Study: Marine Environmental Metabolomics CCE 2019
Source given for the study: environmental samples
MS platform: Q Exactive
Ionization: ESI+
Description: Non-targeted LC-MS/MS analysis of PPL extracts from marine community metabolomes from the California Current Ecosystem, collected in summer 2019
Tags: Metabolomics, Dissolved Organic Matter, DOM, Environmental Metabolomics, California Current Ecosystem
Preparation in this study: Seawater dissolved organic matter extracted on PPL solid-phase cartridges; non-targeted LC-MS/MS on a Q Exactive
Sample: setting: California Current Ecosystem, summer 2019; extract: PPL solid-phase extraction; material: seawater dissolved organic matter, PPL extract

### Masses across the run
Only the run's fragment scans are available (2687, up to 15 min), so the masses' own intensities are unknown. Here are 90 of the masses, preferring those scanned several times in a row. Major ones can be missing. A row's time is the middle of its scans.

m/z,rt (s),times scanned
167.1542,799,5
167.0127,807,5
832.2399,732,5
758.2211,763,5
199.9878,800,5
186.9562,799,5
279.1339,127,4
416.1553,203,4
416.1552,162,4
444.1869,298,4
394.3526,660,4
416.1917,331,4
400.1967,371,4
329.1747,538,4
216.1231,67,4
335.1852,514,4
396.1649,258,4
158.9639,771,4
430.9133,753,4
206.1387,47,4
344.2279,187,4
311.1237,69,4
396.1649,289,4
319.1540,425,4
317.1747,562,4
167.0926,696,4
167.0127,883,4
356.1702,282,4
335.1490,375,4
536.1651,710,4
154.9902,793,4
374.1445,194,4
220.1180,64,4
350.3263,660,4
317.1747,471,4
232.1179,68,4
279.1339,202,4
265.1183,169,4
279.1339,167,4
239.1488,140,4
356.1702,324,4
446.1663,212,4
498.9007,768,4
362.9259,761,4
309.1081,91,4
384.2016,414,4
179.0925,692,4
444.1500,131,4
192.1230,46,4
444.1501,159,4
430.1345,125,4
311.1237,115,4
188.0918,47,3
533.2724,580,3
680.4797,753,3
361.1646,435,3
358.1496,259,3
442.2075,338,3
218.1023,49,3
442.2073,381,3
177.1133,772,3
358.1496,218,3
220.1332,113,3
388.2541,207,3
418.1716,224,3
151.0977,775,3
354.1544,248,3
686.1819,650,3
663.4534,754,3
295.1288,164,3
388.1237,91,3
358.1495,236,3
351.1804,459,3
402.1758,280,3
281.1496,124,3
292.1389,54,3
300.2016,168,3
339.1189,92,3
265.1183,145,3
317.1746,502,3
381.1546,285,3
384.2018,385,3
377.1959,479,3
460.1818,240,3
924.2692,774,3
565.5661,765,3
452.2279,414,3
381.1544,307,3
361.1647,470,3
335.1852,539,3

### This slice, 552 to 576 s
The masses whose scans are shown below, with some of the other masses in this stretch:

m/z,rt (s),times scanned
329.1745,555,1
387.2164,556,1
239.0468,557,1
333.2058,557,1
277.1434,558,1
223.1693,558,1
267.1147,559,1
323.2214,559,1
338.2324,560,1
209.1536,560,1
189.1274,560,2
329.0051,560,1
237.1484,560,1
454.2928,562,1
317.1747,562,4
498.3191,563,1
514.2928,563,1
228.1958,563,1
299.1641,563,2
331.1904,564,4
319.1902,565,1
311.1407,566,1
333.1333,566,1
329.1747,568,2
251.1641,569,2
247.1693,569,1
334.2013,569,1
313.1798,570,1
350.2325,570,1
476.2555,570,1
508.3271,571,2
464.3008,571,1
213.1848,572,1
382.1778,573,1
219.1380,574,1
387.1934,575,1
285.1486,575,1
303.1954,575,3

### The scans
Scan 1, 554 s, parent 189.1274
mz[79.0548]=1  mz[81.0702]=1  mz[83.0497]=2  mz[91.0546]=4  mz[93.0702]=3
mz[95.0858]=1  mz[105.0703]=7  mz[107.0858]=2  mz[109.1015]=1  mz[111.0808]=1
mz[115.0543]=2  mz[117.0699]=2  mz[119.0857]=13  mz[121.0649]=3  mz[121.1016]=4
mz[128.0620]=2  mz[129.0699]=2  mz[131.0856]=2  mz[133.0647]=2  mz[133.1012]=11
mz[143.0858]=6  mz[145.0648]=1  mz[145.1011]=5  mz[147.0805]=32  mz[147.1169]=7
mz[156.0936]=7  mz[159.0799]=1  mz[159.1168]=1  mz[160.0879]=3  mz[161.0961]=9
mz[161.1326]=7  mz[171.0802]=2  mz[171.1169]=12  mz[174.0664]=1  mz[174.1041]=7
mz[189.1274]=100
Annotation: Composition C13H17O+; not identified further.
Annotated peaks:
- 189.1274: precursor
- 174.1041: C12H14O+•
- 171.1169: C13H15+ loss of H2O
- 161.1326: C12H17+ loss of CO
- 161.0961: C11H13O+ loss of C2H4
- 159.1168: C12H15+ loss of CH2O
- 156.0936: C12H12+•
- 147.1169: C11H15+ loss of C2H2O
- 147.0805: C10H11O+ loss of C3H6
- 143.0858: C11H11+ loss of C2H6O
- 133.1012: C10H13+ loss of C3H4O
- 133.0647: C9H9O+ loss of C4H8
- 131.0856: C10H11+ loss of C3H6O
- 129.0699: C10H9+ loss of C3H8O
- 121.1016: C9H13+ loss of C4H4O
- 121.0649: C8H9O+ loss of C5H8
- 119.0857: C9H11+ loss of C4H6O
- 117.0699: C9H9+ loss of C4H8O
- 115.0543: C9H7+ loss of C4H10O
- 107.0858: C8H11+ loss of C5H6O
- 105.0703: C8H9+ loss of C5H8O
- 93.0702: C7H9+ loss of C6H8O
- 91.0546: C7H7+ loss of C6H10O
- 83.0497: C5H7O+ loss of C8H10
- 81.0702: C6H9+ loss of C7H8O

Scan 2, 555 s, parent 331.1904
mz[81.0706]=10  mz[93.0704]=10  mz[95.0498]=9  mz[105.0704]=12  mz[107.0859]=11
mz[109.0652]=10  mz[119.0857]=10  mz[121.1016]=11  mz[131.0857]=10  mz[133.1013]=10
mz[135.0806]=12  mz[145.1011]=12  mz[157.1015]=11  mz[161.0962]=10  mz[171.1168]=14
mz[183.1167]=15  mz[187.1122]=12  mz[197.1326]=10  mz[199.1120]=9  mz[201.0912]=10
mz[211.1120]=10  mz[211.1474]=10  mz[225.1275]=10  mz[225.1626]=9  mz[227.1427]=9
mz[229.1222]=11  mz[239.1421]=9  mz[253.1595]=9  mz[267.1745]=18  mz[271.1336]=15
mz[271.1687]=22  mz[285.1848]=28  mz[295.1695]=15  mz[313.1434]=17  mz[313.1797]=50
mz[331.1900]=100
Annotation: Composition C20H27O4+; not identified further.
Annotated peaks:
- 331.1900: precursor
- 295.1695: C20H23O2+ loss of 2 H2O
- 271.1336: C17H19O3+ loss of C3H8O
- 267.1745: C19H23O+ loss of CH2O2 + H2O
- 253.1595: C18H21O+ loss of C2H6O3
- 229.1222: C15H17O2+ loss of C5H10O2
- 225.1275: C16H17O+ loss of C4H10O3
- 211.1120: C15H15O+ loss of C5H12O3
- 201.0912: C13H13O2+ loss of C7H14O2
- 199.1120: C14H15O+ loss of C6H12O3
- 197.1326: C15H17+ loss of C5H10O4
- 187.1122: C13H15O+ loss of C7H12O3
- 183.1167: C14H15+ loss of C6H12O4
- 171.1168: C13H15+ loss of C7H12O4
- 161.0962: C11H13O+ loss of C9H14O3
- 157.1015: C12H13+ loss of C8H14O4
- 135.0806: C9H11O+ loss of C11H16O3
- 133.1013: C10H13+ loss of C10H14O4
- 131.0857: C10H11+
- 121.1016: C9H13+
- 119.0857: C9H11+
- 109.0652: C7H9O+
- 107.0859: C8H11+
- 105.0704: C8H9+
- 95.0498: C6H7O+
- 93.0704: C7H9+
- 81.0706: C6H9+

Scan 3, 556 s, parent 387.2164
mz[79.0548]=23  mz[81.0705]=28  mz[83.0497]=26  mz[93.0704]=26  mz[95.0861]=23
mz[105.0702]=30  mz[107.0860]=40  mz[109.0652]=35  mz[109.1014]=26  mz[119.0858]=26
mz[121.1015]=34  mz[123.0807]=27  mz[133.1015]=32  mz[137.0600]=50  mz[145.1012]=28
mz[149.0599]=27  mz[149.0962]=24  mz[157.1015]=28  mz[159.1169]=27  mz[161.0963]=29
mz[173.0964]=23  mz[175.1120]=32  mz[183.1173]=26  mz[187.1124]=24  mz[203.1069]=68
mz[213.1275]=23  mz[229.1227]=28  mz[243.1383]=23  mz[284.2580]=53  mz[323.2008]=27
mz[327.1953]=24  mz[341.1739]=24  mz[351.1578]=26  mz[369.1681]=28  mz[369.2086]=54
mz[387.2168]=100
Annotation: Composition C23H31O5+; not identified further. Likely class: Steroids and steroid derivatives.
Annotated peaks:
- 387.2168: precursor
- 323.2008: C22H27O2+ loss of CH2O2 + H2O
- 243.1383: C16H19O2+ loss of C7H12O3
- 229.1227: C15H17O2+ loss of C8H14O3
- 213.1275: C15H17O+ loss of C8H14O4
- 203.1069: C13H15O2+ loss of C10H16O3
- 187.1124: C13H15O+
- 183.1173: C14H15+
- 175.1120: C12H15O+
- 173.0964: C12H13O+
- 161.0963: C11H13O+
- 159.1169: C12H15+
- 157.1015: C12H13+
- 149.0962: C10H13O+
- 149.0599: C9H9O2+
- 137.0600: C8H9O2+
- 133.1015: C10H13+
- 123.0807: C8H11O+
- 121.1015: C9H13+
- 119.0858: C9H11+
- 109.1014: C8H13+
- 109.0652: C7H9O+
- 107.0860: C8H11+
- 105.0702: C8H9+
- 95.0861: C7H11+
- 93.0704: C7H9+
- 83.0497: C5H7O+
- 81.0705: C6H9+
- 79.0548: C6H7+

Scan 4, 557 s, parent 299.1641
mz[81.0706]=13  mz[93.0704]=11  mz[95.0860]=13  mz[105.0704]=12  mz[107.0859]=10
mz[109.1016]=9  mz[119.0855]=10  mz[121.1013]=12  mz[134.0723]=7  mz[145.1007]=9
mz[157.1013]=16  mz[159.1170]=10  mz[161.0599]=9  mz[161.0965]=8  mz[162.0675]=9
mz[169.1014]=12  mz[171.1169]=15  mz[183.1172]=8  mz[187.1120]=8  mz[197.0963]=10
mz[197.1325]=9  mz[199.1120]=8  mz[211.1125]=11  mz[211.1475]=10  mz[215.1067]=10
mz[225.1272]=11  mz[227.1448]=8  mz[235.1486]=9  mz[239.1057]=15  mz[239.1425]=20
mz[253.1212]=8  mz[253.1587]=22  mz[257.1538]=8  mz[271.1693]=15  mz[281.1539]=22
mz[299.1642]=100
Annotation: Composition C19H23O3+; not identified further.
Annotated peaks:
- 299.1642: precursor
- 281.1539: C19H21O2+ loss of H2O
- 271.1693: C18H23O2+ loss of CO
- 257.1538: C17H21O2+ loss of C2H2O
- 253.1587: C18H21O+ loss of CH2O2
- 235.1486: C18H19+ loss of CH2O2 + H2O
- 225.1272: C16H17O+ loss of C3H6O2
- 215.1067: C14H15O2+ loss of C5H8O
- 211.1125: C15H15O+ loss of C4H8O2
- 199.1120: C14H15O+ loss of C5H8O2
- 197.1325: C15H17+ loss of C4H6O3
- 197.0963: C14H13O+ loss of C5H10O2
- 187.1120: C13H15O+ loss of C6H8O2
- 183.1172: C14H15+ loss of C5H8O3
- 171.1169: C13H15+ loss of C6H8O3
- 169.1014: C13H13+ loss of C6H10O3
- 162.0675: C10H10O2+•
- 161.0965: C11H13O+ loss of C8H10O2
- 161.0599: C10H9O2+ loss of C9H14O
- 159.1170: C12H15+ loss of C7H8O3
- 157.1013: C12H13+ loss of C7H10O3
- 134.0723: C9H10O+•
- 121.1013: C9H13+ loss of C10H10O3
- 119.0855: C9H11+ loss of C10H12O3
- 109.1016: C8H13+ loss of C11H10O3
- 107.0859: C8H11+ loss of C11H12O3
- 105.0704: C8H9+ loss of C11H14O3
- 95.0860: C7H11+
- 93.0704: C7H9+
- 81.0706: C6H9+

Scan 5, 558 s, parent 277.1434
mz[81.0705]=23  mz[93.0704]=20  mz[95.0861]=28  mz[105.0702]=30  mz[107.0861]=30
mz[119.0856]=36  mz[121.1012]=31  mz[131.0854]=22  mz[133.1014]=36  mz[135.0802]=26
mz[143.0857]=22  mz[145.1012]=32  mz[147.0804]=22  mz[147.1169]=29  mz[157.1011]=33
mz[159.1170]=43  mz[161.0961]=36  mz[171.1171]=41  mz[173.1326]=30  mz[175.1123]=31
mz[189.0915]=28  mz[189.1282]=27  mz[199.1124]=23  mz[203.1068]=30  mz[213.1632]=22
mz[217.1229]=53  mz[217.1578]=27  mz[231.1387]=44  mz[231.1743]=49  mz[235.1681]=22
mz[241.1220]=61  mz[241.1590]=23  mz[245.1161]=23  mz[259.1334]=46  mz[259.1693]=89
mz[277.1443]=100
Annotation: Composition C16H21O4+; not identified further.
Annotated peaks:
- 277.1443: precursor
- 259.1334: C16H19O3+ loss of H2O
- 231.1387: C15H19O2+ loss of CH2O2
- 217.1229: C14H17O2+ loss of C2H4O2
- 203.1068: C13H15O2+ loss of C3H6O2
- 199.1124: C14H15O+ loss of C2H6O3
- 189.1282: C13H17O+ loss of C3H4O3
- 189.0915: C12H13O2+ loss of C4H8O2
- 175.1123: C12H15O+ loss of C4H6O3
- 173.1326: C13H17+ loss of C3H4O4
- 171.1171: C13H15+ loss of C3H6O4
- 161.0961: C11H13O+ loss of C5H8O3
- 159.1170: C12H15+ loss of C4H6O4
- 157.1011: C12H13+ loss of C4H8O4
- 147.1169: C11H15+ loss of C5H6O4
- 147.0804: C10H11O+ loss of C6H10O3
- 143.0857: C11H11+ loss of C5H10O4
- 135.0802: C9H11O+ loss of C7H10O3
- 133.1014: C10H13+ loss of C6H8O4
- 131.0854: C10H11+ loss of C6H10O4
- 121.1012: C9H13+ loss of C7H8O4
- 119.0856: C9H11+ loss of C7H10O4
- 107.0861: C8H11+ loss of C8H10O4
- 105.0702: C8H9+ loss of C8H12O4
- 95.0861: C7H11+ loss of C9H10O4
- 93.0704: C7H9+ loss of C9H12O4
- 81.0705: C6H9+ loss of C10H12O4

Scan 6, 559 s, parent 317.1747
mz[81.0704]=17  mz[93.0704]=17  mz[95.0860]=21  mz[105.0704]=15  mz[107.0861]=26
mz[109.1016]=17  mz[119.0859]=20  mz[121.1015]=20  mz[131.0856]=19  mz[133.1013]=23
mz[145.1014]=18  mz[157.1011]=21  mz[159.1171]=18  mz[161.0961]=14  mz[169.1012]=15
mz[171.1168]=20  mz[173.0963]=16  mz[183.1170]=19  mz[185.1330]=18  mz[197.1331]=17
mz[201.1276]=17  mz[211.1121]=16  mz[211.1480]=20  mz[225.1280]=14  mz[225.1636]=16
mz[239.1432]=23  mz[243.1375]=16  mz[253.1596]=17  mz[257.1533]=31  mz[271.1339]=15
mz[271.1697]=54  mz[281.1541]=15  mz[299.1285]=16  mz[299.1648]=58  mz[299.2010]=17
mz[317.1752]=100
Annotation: Likely formula C19H24O4 ([M+H]+, ion C19H25O4+).
Annotated peaks:
- 317.1752: precursor
- 299.1648: C19H23O3+ loss of H2O
- 281.1541: C19H21O2+ loss of 2 H2O
- 271.1697: C18H23O2+ loss of CH2O2
- 271.1339: C17H19O3+ loss of C2H6O
- 253.1596: C18H21O+ loss of CH2O2 + H2O
- 239.1432: C17H19O+ loss of C2H6O3
- 225.1636: C17H21+ loss of C2H4O4
- 225.1280: C16H17O+ loss of C3H8O3
- 211.1480: C16H19+ loss of C3H6O4
- 211.1121: C15H15O+ loss of C4H10O3
- 201.1276: C14H17O+ loss of C5H8O3
- 197.1331: C15H17+ loss of C4H8O4
- 185.1330: C14H17+ loss of C5H8O4
- 183.1170: C14H15+ loss of C5H10O4
- 173.0963: C12H13O+ loss of C7H12O3
- 171.1168: C13H15+ loss of C6H10O4
- 169.1012: C13H13+ loss of C6H12O4
- 161.0961: C11H13O+ loss of C8H12O3
- 159.1171: C12H15+ loss of C7H10O4
- 157.1011: C12H13+ loss of C7H12O4
- 133.1013: C10H13+ loss of C9H12O4
- 131.0856: C10H11+ loss of C9H14O4
- 121.1015: C9H13+ loss of C10H12O4
- 119.0859: C9H11+ loss of C10H14O4
- 109.1016: C8H13+
- 107.0861: C8H11+
- 105.0704: C8H9+
- 95.0860: C7H11+
- 93.0704: C7H9+
- 81.0704: C6H9+

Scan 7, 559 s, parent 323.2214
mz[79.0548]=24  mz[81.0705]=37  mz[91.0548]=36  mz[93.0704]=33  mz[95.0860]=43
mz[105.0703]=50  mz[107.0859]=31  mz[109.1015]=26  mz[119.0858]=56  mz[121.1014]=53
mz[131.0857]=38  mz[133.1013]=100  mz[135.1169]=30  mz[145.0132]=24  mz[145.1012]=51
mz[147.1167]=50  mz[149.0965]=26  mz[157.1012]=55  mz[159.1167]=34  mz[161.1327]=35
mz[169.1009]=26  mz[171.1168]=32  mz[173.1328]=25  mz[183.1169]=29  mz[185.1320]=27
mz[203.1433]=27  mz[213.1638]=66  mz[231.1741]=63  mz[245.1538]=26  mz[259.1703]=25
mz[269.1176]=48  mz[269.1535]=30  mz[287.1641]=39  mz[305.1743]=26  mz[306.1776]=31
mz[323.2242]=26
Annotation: Composition C19H31O4+; not identified further.
Annotated peaks:
- 323.2242: precursor
- 259.1703: C17H23O2+
- 245.1538: C16H21O2+
- 231.1741: C16H23O+ loss of C3H8O3
- 213.1638: C16H21+
- 203.1433: C14H19O+ loss of C5H12O3
- 173.1328: C13H17+ loss of C6H14O4
- 171.1168: C13H15+
- 169.1009: C13H13+
- 161.1327: C12H17+ loss of C7H14O4
- 159.1167: C12H15+ loss of C7H16O4
- 157.1012: C12H13+
- 149.0965: C10H13O+ loss of C9H18O3
- 147.1167: C11H15+ loss of C8H16O4
- 135.1169: C10H15+ loss of C9H16O4
- 133.1013: C10H13+ loss of C9H18O4
- 131.0857: C10H11+ loss of C9H20O4
- 121.1014: C9H13+
- 119.0858: C9H11+
- 109.1015: C8H13+
- 107.0859: C8H11+
- 105.0703: C8H9+
- 95.0860: C7H11+
- 93.0704: C7H9+
- 91.0548: C7H7+
- 81.0705: C6H9+
- 79.0548: C6H7+

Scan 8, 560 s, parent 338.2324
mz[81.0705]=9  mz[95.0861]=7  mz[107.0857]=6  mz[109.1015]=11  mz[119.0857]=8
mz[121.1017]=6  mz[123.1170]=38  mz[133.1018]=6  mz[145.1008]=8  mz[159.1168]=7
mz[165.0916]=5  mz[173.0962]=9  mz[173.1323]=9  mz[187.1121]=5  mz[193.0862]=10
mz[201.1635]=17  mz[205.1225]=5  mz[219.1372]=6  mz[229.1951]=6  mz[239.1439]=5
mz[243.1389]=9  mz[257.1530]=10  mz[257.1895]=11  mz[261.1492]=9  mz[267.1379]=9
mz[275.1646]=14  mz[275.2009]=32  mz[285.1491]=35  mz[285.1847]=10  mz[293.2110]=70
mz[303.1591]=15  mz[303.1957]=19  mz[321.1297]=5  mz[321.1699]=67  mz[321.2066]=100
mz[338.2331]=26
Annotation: Likely formula C19H28O4 ([M+NH4]+, ion C19H32NO4+).
Annotated peaks:
- 338.2331: precursor
- 321.2066: C19H29O4+ loss of NH3
- 303.1957: C19H27O3+ loss of H2O + NH3
- 275.2009: C18H27O2+ loss of CH5NO2
- 275.1646: C17H23O3+
- 261.1492: C16H21O3+
- 243.1389: C16H19O2+
- 239.1439: C17H19O+
- 229.1951: C17H25+ loss of C2H7NO4
- 205.1225: C13H17O2+ loss of C6H15NO2
- 201.1635: C15H21+ loss of C4H11NO4
- 193.0862: C11H13O3+ loss of C8H19NO
- 173.1323: C13H17+ loss of C6H15NO4
- 173.0962: C12H13O+
- 165.0916: C10H13O2+ loss of C9H19NO2
- 159.1168: C12H15+ loss of C7H17NO4
- 133.1018: C10H13+
- 123.1170: C9H15+
- 121.1017: C9H13+
- 119.0857: C9H11+
- 109.1015: C8H13+
- 107.0857: C8H11+
- 95.0861: C7H11+
- 81.0705: C6H9+

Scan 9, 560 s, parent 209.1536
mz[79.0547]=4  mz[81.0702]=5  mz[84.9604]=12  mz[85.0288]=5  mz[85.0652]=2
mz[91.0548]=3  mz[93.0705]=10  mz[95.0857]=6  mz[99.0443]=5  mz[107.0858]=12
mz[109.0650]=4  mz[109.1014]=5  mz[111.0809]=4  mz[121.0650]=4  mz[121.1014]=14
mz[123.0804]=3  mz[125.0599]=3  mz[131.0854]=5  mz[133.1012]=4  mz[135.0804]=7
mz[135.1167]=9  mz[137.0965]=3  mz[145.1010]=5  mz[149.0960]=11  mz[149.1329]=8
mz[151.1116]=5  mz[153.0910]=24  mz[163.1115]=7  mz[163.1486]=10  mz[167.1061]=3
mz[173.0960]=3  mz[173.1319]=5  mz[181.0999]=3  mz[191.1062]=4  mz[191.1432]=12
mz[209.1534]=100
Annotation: Composition C13H21O2+; not identified further.
Annotated peaks:
- 209.1534: precursor
- 191.1432: C13H19O+ loss of H2O
- 163.1486: C12H19+ loss of CH2O2
- 163.1115: C11H15O+ loss of C2H6O
- 153.0910: C9H13O2+ loss of C4H8
- 151.1116: C10H15O+ loss of C3H6O
- 149.1329: C11H17+ loss of C2H4O2
- 149.0960: C10H13O+ loss of C3H8O
- 137.0965: C9H13O+ loss of C4H8O
- 135.1167: C10H15+ loss of C3H6O2
- 135.0804: C9H11O+ loss of C4H10O
- 133.1012: C10H13+ loss of C3H8O2
- 131.0854: C10H11+
- 125.0599: C7H9O2+ loss of C6H12
- 123.0804: C8H11O+ loss of C5H10O
- 121.1014: C9H13+ loss of C4H8O2
- 121.0650: C8H9O+ loss of C5H12O
- 111.0809: C7H11O+ loss of C6H10O
- 109.1014: C8H13+ loss of C5H8O2
- 109.0650: C7H9O+ loss of C6H12O
- 107.0858: C8H11+ loss of C5H10O2
- 99.0443: C5H7O2+ loss of C8H14
- 95.0857: C7H11+ loss of C6H10O2
- 93.0705: C7H9+ loss of C6H12O2
- 91.0548: C7H7+ loss of C6H14O2
- 85.0652: C5H9O+ loss of C8H12O
- 85.0288: C4H5O2+ loss of C9H16
- 81.0702: C6H9+ loss of C7H12O2
- 79.0547: C6H7+ loss of C7H14O2

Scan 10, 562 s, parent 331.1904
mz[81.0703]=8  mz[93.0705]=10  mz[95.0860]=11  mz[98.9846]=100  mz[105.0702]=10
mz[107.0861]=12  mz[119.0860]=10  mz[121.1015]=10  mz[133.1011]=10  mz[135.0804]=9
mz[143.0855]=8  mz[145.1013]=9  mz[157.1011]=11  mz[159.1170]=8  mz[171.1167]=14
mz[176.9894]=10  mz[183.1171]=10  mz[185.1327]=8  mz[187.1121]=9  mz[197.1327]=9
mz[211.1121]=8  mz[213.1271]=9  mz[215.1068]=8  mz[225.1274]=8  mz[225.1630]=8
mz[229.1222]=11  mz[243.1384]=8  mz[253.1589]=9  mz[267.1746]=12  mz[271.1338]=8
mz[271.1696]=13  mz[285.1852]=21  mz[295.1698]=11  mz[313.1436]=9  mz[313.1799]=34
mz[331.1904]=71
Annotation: Composition C20H27O4+; not identified further.
Annotated peaks:
- 331.1904: precursor
- 313.1799: C20H25O3+ loss of H2O
- 295.1698: C20H23O2+ loss of 2 H2O
- 285.1852: C19H25O2+ loss of CH2O2
- 271.1696: C18H23O2+ loss of C2H4O2
- 271.1338: C17H19O3+ loss of C3H8O
- 267.1746: C19H23O+ loss of CH2O2 + H2O
- 253.1589: C18H21O+ loss of C2H6O3
- 243.1384: C16H19O2+ loss of C4H8O2
- 229.1222: C15H17O2+ loss of C5H10O2
- 225.1274: C16H17O+ loss of C4H10O3
- 215.1068: C14H15O2+ loss of C6H12O2
- 211.1121: C15H15O+ loss of C5H12O3
- 197.1327: C15H17+ loss of C5H10O4
- 187.1121: C13H15O+ loss of C7H12O3
- 185.1327: C14H17+ loss of C6H10O4
- 183.1171: C14H15+ loss of C6H12O4
- 171.1167: C13H15+ loss of C7H12O4
- 159.1170: C12H15+ loss of C8H12O4
- 157.1011: C12H13+ loss of C8H14O4
- 143.0855: C11H11+ loss of C9H16O4
- 135.0804: C9H11O+ loss of C11H16O3
- 133.1011: C10H13+ loss of C10H14O4
- 121.1015: C9H13+
- 119.0860: C9H11+
- 107.0861: C8H11+
- 105.0702: C8H9+
- 95.0860: C7H11+
- 93.0705: C7H9+
- 81.0703: C6H9+

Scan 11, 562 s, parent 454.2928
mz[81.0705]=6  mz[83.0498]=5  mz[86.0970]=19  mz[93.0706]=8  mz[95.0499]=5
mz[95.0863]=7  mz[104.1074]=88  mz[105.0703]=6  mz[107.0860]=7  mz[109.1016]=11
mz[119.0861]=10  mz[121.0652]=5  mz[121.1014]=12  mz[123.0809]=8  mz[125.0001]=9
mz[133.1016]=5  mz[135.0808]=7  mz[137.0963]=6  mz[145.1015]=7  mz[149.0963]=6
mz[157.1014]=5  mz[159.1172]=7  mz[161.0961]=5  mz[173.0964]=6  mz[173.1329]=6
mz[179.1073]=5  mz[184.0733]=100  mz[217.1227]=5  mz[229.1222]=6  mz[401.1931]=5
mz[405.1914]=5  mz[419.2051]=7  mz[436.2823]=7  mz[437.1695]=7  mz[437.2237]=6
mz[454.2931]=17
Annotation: lysophosphatidylcholine; LPC 13:0; C21H44NO7P; [M+H]+. Branching and the place of the chain on the backbone are not determined.
Annotated peaks:
- 454.2931: precursor
- 229.1222: C15H17O2+
- 217.1227: C14H17O2+
- 184.0733: C5H15NO4P+
- 179.1073: C11H15O2+
- 173.1329: C13H17+
- 173.0964: C12H13O+
- 161.0961: C11H13O+
- 159.1172: C12H15+
- 157.1014: C12H13+
- 149.0963: C10H13O+
- 137.0963: C9H13O+
- 135.0808: C9H11O+
- 133.1016: C10H13+
- 125.0001: C2H6O4P+
- 123.0809: C8H11O+
- 121.1014: C9H13+
- 121.0652: C8H9O+
- 119.0861: C9H11+
- 109.1016: C8H13+
- 107.0860: C8H11+
- 105.0703: C8H9+
- 104.1074: C5H14NO+
- 95.0863: C7H11+
- 95.0499: C6H7O+
- 93.0706: C7H9+
- 86.0970: C5H12N+
- 83.0498: C5H7O+
- 81.0705: C6H9+

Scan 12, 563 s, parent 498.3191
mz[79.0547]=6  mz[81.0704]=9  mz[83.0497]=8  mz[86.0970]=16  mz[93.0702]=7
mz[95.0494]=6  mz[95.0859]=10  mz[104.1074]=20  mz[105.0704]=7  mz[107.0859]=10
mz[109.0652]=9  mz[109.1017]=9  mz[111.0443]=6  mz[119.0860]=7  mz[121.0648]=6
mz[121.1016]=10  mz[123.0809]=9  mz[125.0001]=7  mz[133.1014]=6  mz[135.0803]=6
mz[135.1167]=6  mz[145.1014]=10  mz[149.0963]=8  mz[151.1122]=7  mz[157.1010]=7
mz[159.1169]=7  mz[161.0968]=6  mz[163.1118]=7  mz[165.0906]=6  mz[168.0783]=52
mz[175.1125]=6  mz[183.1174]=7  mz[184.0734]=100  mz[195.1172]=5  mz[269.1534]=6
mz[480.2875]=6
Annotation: Likely formula C23H48NO8P ([M+H]+, ion C23H49NO8P+).
Annotated peaks:
- 195.1172: C15H15+
- 184.0734: C5H15NO4P+
- 183.1174: C14H15+
- 175.1125: C12H15O+
- 168.0783: C5H15NO3P+
- 165.0906: C10H13O2+
- 163.1118: C11H15O+
- 161.0968: C11H13O+
- 159.1169: C12H15+
- 157.1010: C12H13+
- 151.1122: C10H15O+
- 149.0963: C10H13O+
- 135.1167: C10H15+
- 135.0803: C9H11O+
- 133.1014: C10H13+
- 125.0001: C2H6O4P+
- 123.0809: C8H11O+
- 121.1016: C9H13+
- 121.0648: C8H9O+
- 119.0860: C9H11+
- 111.0443: C6H7O2+
- 109.1017: C8H13+
- 109.0652: C7H9O+
- 107.0859: C8H11+
- 105.0704: C8H9+
- 104.1074: C5H14NO+
- 95.0859: C7H11+
- 95.0494: C6H7O+
- 93.0702: C7H9+
- 86.0970: C5H12N+
- 83.0497: C5H7O+
- 81.0704: C6H9+
- 79.0547: C6H7+

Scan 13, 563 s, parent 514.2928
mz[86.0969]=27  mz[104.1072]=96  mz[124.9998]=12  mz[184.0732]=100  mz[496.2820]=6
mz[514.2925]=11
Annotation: Fragments are those of a lysophosphatidylcholine. Mass fits LPC 18:5, C26H44NO7P, as [M+H]+.
Annotated peaks:
- 514.2925: precursor
- 184.0732: C5H15NO4P+
- 124.9998: C2H6O4P+
- 104.1072: C5H14NO+
- 86.0969: C5H12N+

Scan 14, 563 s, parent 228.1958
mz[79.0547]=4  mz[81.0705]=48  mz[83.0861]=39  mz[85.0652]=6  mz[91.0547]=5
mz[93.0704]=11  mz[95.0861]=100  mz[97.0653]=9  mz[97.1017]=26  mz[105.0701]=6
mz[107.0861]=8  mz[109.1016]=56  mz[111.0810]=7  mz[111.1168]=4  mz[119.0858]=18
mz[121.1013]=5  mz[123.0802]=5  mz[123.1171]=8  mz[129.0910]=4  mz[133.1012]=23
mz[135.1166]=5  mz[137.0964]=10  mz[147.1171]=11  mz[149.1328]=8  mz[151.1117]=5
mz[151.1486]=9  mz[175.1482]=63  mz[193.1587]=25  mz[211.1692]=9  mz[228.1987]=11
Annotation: Composition C13H26NO2+; not identified further.
Annotated peaks:
- 228.1987: precursor
- 211.1692: C13H23O2+ loss of NH3
- 193.1587: C13H21O+ loss of H2O + NH3
- 175.1482: C13H19+ loss of 2 H2O + NH3
- 151.1486: C11H19+ loss of C2H7NO2
- 151.1117: C10H15O+
- 149.1328: C11H17+
- 147.1171: C11H15+
- 135.1166: C10H15+
- 133.1012: C10H13+
- 123.1171: C9H15+ loss of C4H11NO2
- 123.0802: C8H11O+
- 121.1013: C9H13+
- 119.0858: C9H11+
- 111.0810: C7H11O+ loss of C6H15NO
- 109.1016: C8H13+ loss of C5H13NO2
- 107.0861: C8H11+
- 105.0701: C8H9+
- 97.1017: C7H13+ loss of C6H13NO2
- 97.0653: C6H9O+ loss of C7H17NO
- 95.0861: C7H11+ loss of C6H15NO2
- 93.0704: C7H9+
- 91.0547: C7H7+
- 85.0652: C5H9O+ loss of C8H17NO
- 83.0861: C6H11+ loss of C7H15NO2
- 81.0705: C6H9+ loss of C7H17NO2

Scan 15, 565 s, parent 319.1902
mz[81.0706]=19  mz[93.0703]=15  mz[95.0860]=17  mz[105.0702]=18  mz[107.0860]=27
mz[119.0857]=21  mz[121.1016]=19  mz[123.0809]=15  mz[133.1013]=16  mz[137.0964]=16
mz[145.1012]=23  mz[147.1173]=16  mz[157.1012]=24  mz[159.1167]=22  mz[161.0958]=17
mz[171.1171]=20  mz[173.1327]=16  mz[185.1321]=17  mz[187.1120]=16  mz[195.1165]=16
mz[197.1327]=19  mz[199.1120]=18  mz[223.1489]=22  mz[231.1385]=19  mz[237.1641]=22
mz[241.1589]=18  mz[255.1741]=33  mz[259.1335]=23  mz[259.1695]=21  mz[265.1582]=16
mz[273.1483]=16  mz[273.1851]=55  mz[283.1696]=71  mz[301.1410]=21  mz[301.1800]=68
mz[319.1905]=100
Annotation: Level 3: related to the [M+H]+ ion of parthenolide, C=C1C(=O)OC2C1CCC(C)=CCCC1(C)OC21, with +C4H6O (+70.0419 Da). 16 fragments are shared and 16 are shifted. So [M+H]+ of C19H26O4. The link is tentative.
Annotated peaks:
- 319.1905: precursor
- 301.1800: C19H25O3+ loss of H2O
- 283.1696: C19H23O2+ loss of 2 H2O
- 273.1851: C18H25O2+ loss of CH2O2
- 259.1695: C17H23O2+ loss of C2H4O2
- 259.1335: C16H19O3+ loss of C3H8O
- 241.1589: C17H21O+ loss of C2H6O3
- 231.1385: C15H19O2+ loss of C4H8O2
- 199.1120: C14H15O+ loss of C5H12O3
- 187.1120: C13H15O+ loss of C6H12O3
- 185.1321: C14H17+ loss of C5H10O4
- 171.1171: C13H15+ loss of C6H12O4
- 161.0958: C11H13O+ loss of C8H14O3
- 159.1167: C12H15+ loss of C7H12O4
- 157.1012: C12H13+ loss of C7H14O4
- 147.1173: C11H15+ loss of C8H12O4
- 137.0964: C9H13O+ loss of C10H14O3
- 133.1013: C10H13+ loss of C9H14O4
- 123.0809: C8H11O+ loss of C11H16O3
- 121.1016: C9H13+ loss of C10H14O4
- 119.0857: C9H11+
- 107.0860: C8H11+
- 105.0702: C8H9+
- 95.0860: C7H11+
- 93.0703: C7H9+
- 81.0706: C6H9+

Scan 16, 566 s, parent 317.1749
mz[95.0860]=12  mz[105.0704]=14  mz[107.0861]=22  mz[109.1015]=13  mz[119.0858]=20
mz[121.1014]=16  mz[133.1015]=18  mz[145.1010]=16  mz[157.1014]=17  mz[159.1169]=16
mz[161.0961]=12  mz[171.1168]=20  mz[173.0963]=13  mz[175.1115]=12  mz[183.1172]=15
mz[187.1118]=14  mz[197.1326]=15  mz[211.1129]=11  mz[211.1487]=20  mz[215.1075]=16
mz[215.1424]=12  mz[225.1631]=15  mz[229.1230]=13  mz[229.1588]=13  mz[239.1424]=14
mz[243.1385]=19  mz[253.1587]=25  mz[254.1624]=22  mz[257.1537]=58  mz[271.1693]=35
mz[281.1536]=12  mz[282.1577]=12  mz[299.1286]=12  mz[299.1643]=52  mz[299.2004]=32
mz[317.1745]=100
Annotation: Likely formula C19H24O4 ([M+H]+, ion C19H25O4+).
Annotated peaks:
- 317.1745: precursor
- 299.1643: C19H23O3+ loss of H2O
- 281.1536: C19H21O2+ loss of 2 H2O
- 271.1693: C18H23O2+ loss of CH2O2
- 257.1537: C17H21O2+ loss of C2H4O2
- 253.1587: C18H21O+ loss of CH2O2 + H2O
- 243.1385: C16H19O2+ loss of C3H6O2
- 229.1588: C16H21O+ loss of C3H4O3
- 229.1230: C15H17O2+ loss of C4H8O2
- 215.1075: C14H15O2+ loss of C5H10O2
- 211.1487: C16H19+ loss of C3H6O4
- 211.1129: C15H15O+ loss of C4H10O3
- 197.1326: C15H17+ loss of C4H8O4
- 187.1118: C13H15O+ loss of C6H10O3
- 183.1172: C14H15+ loss of C5H10O4
- 175.1115: C12H15O+ loss of C7H10O3
- 173.0963: C12H13O+ loss of C7H12O3
- 171.1168: C13H15+ loss of C6H10O4
- 161.0961: C11H13O+ loss of C8H12O3
- 159.1169: C12H15+ loss of C7H10O4
- 157.1014: C12H13+ loss of C7H12O4
- 133.1015: C10H13+ loss of C9H12O4
- 121.1014: C9H13+ loss of C10H12O4
- 119.0858: C9H11+ loss of C10H14O4
- 109.1015: C8H13+
- 107.0861: C8H11+
- 105.0704: C8H9+
- 95.0860: C7H11+

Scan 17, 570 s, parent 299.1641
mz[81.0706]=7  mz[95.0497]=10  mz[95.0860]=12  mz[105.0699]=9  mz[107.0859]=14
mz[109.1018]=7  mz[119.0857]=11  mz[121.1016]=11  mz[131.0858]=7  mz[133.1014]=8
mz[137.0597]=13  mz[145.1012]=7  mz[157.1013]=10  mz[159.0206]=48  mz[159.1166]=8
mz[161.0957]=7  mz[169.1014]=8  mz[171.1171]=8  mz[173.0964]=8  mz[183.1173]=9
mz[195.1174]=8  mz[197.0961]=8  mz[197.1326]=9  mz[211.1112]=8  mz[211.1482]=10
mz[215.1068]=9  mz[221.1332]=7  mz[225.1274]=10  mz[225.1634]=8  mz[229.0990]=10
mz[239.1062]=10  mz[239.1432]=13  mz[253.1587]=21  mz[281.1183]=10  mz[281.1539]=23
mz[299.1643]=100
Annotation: Appears at about the same time as scan 6, and the two masses fit one molecule, C19H24O4, as [M+H]+ there and [M+H-H2O]+ here. The ion is then C19H23O3+.
Annotated peaks:
- 299.1643: precursor
- 281.1539: C19H21O2+ loss of H2O
- 253.1587: C18H21O+ loss of CH2O2
- 239.1432: C17H19O+ loss of C2H4O2
- 225.1274: C16H17O+ loss of C3H6O2
- 221.1332: C17H17+ loss of C2H6O3
- 215.1068: C14H15O2+ loss of C5H8O
- 211.1482: C16H19+ loss of C3H4O3
- 197.1326: C15H17+ loss of C4H6O3
- 197.0961: C14H13O+ loss of C5H10O2
- 195.1174: C15H15+ loss of C4H8O3
- 183.1173: C14H15+ loss of C5H8O3
- 173.0964: C12H13O+ loss of C7H10O2
- 171.1171: C13H15+ loss of C6H8O3
- 169.1014: C13H13+ loss of C6H10O3
- 161.0957: C11H13O+ loss of C8H10O2
- 159.1166: C12H15+ loss of C7H8O3
- 157.1013: C12H13+ loss of C7H10O3
- 137.0597: C8H9O2+ loss of C11H14O
- 133.1014: C10H13+ loss of C9H10O3
- 131.0858: C10H11+ loss of C9H12O3
- 121.1016: C9H13+ loss of C10H10O3
- 119.0857: C9H11+ loss of C10H12O3
- 109.1018: C8H13+ loss of C11H10O3
- 107.0859: C8H11+ loss of C11H12O3
- 105.0699: C8H9+ loss of C11H14O3
- 95.0860: C7H11+
- 95.0497: C6H7O+
- 81.0706: C6H9+

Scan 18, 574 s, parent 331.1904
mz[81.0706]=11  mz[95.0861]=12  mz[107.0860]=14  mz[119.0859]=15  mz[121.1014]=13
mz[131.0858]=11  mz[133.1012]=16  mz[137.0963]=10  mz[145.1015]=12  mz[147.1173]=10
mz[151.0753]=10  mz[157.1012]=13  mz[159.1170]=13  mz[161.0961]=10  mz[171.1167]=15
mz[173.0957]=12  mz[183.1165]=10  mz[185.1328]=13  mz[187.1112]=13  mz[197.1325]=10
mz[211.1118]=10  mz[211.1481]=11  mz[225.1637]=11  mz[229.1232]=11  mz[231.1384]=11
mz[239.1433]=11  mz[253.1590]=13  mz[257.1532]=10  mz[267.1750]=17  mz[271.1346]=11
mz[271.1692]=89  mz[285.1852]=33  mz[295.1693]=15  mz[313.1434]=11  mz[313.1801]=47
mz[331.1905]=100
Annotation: Composition C20H27O4+; not identified further.
Annotated peaks:
- 331.1905: precursor
- 313.1801: C20H25O3+ loss of H2O
- 295.1693: C20H23O2+ loss of 2 H2O
- 285.1852: C19H25O2+ loss of CH2O2
- 271.1346: C17H19O3+ loss of C3H8O
- 267.1750: C19H23O+ loss of CH2O2 + H2O
- 253.1590: C18H21O+ loss of C2H6O3
- 239.1433: C17H19O+ loss of C3H8O3
- 231.1384: C15H19O2+ loss of C5H8O2
- 229.1232: C15H17O2+ loss of C5H10O2
- 225.1637: C17H21+ loss of C3H6O4
- 211.1481: C16H19+ loss of C4H8O4
- 211.1118: C15H15O+ loss of C5H12O3
- 197.1325: C15H17+ loss of C5H10O4
- 185.1328: C14H17+ loss of C6H10O4
- 183.1165: C14H15+ loss of C6H12O4
- 173.0957: C12H13O+ loss of C8H14O3
- 171.1167: C13H15+ loss of C7H12O4
- 161.0961: C11H13O+ loss of C9H14O3
- 159.1170: C12H15+ loss of C8H12O4
- 157.1012: C12H13+ loss of C8H14O4
- 151.0753: C9H11O2+ loss of C11H16O2
- 147.1173: C11H15+ loss of C9H12O4
- 137.0963: C9H13O+ loss of C11H14O3
- 133.1012: C10H13+ loss of C10H14O4
- 131.0858: C10H11+
- 121.1014: C9H13+
- 119.0859: C9H11+
- 107.0860: C8H11+
- 95.0861: C7H11+
- 81.0706: C6H9+

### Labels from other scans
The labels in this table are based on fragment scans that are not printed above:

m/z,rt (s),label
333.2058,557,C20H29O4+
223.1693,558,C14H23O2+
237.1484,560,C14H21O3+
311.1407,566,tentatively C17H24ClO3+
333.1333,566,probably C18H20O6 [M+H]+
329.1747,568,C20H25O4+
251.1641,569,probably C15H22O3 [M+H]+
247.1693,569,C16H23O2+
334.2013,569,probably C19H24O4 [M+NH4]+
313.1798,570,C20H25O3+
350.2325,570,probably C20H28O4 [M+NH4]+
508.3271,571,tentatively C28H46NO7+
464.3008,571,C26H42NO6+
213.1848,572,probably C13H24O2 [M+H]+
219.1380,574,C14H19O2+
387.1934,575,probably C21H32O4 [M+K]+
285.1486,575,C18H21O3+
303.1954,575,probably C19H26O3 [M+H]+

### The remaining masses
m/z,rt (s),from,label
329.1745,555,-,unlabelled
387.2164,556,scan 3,C23H31O5+
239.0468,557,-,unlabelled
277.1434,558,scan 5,C16H21O4+
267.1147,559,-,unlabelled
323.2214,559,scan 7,C19H31O4+
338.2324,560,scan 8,probably C19H28O4 [M+NH4]+
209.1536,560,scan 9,C13H21O2+
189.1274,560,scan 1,C13H17O+
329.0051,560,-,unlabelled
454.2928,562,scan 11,"LPC 13:0, C21H44NO7P [M+H]+"
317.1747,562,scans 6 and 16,probably C19H24O4 [M+H]+
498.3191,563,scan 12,probably C23H48NO8P [M+H]+
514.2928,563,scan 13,"LPC 18:5, C26H44NO7P [M+H]+"
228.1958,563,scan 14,C13H26NO2+
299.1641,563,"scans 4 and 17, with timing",probably [M+H-H2O]+ of the molecule that gives 317.1747 (C19H24O4)
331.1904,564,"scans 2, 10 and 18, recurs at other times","C20H27O4+ (perhaps background, or a peak's tail)"
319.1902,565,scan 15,probably C19H26O4 [M+H]+
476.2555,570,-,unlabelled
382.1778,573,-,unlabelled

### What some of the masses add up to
- At 562 s, 2 masses probably come from one molecule, C19H24O4: 317.1747 [M+H]+ and 299.1641 [M+H-H2O]+.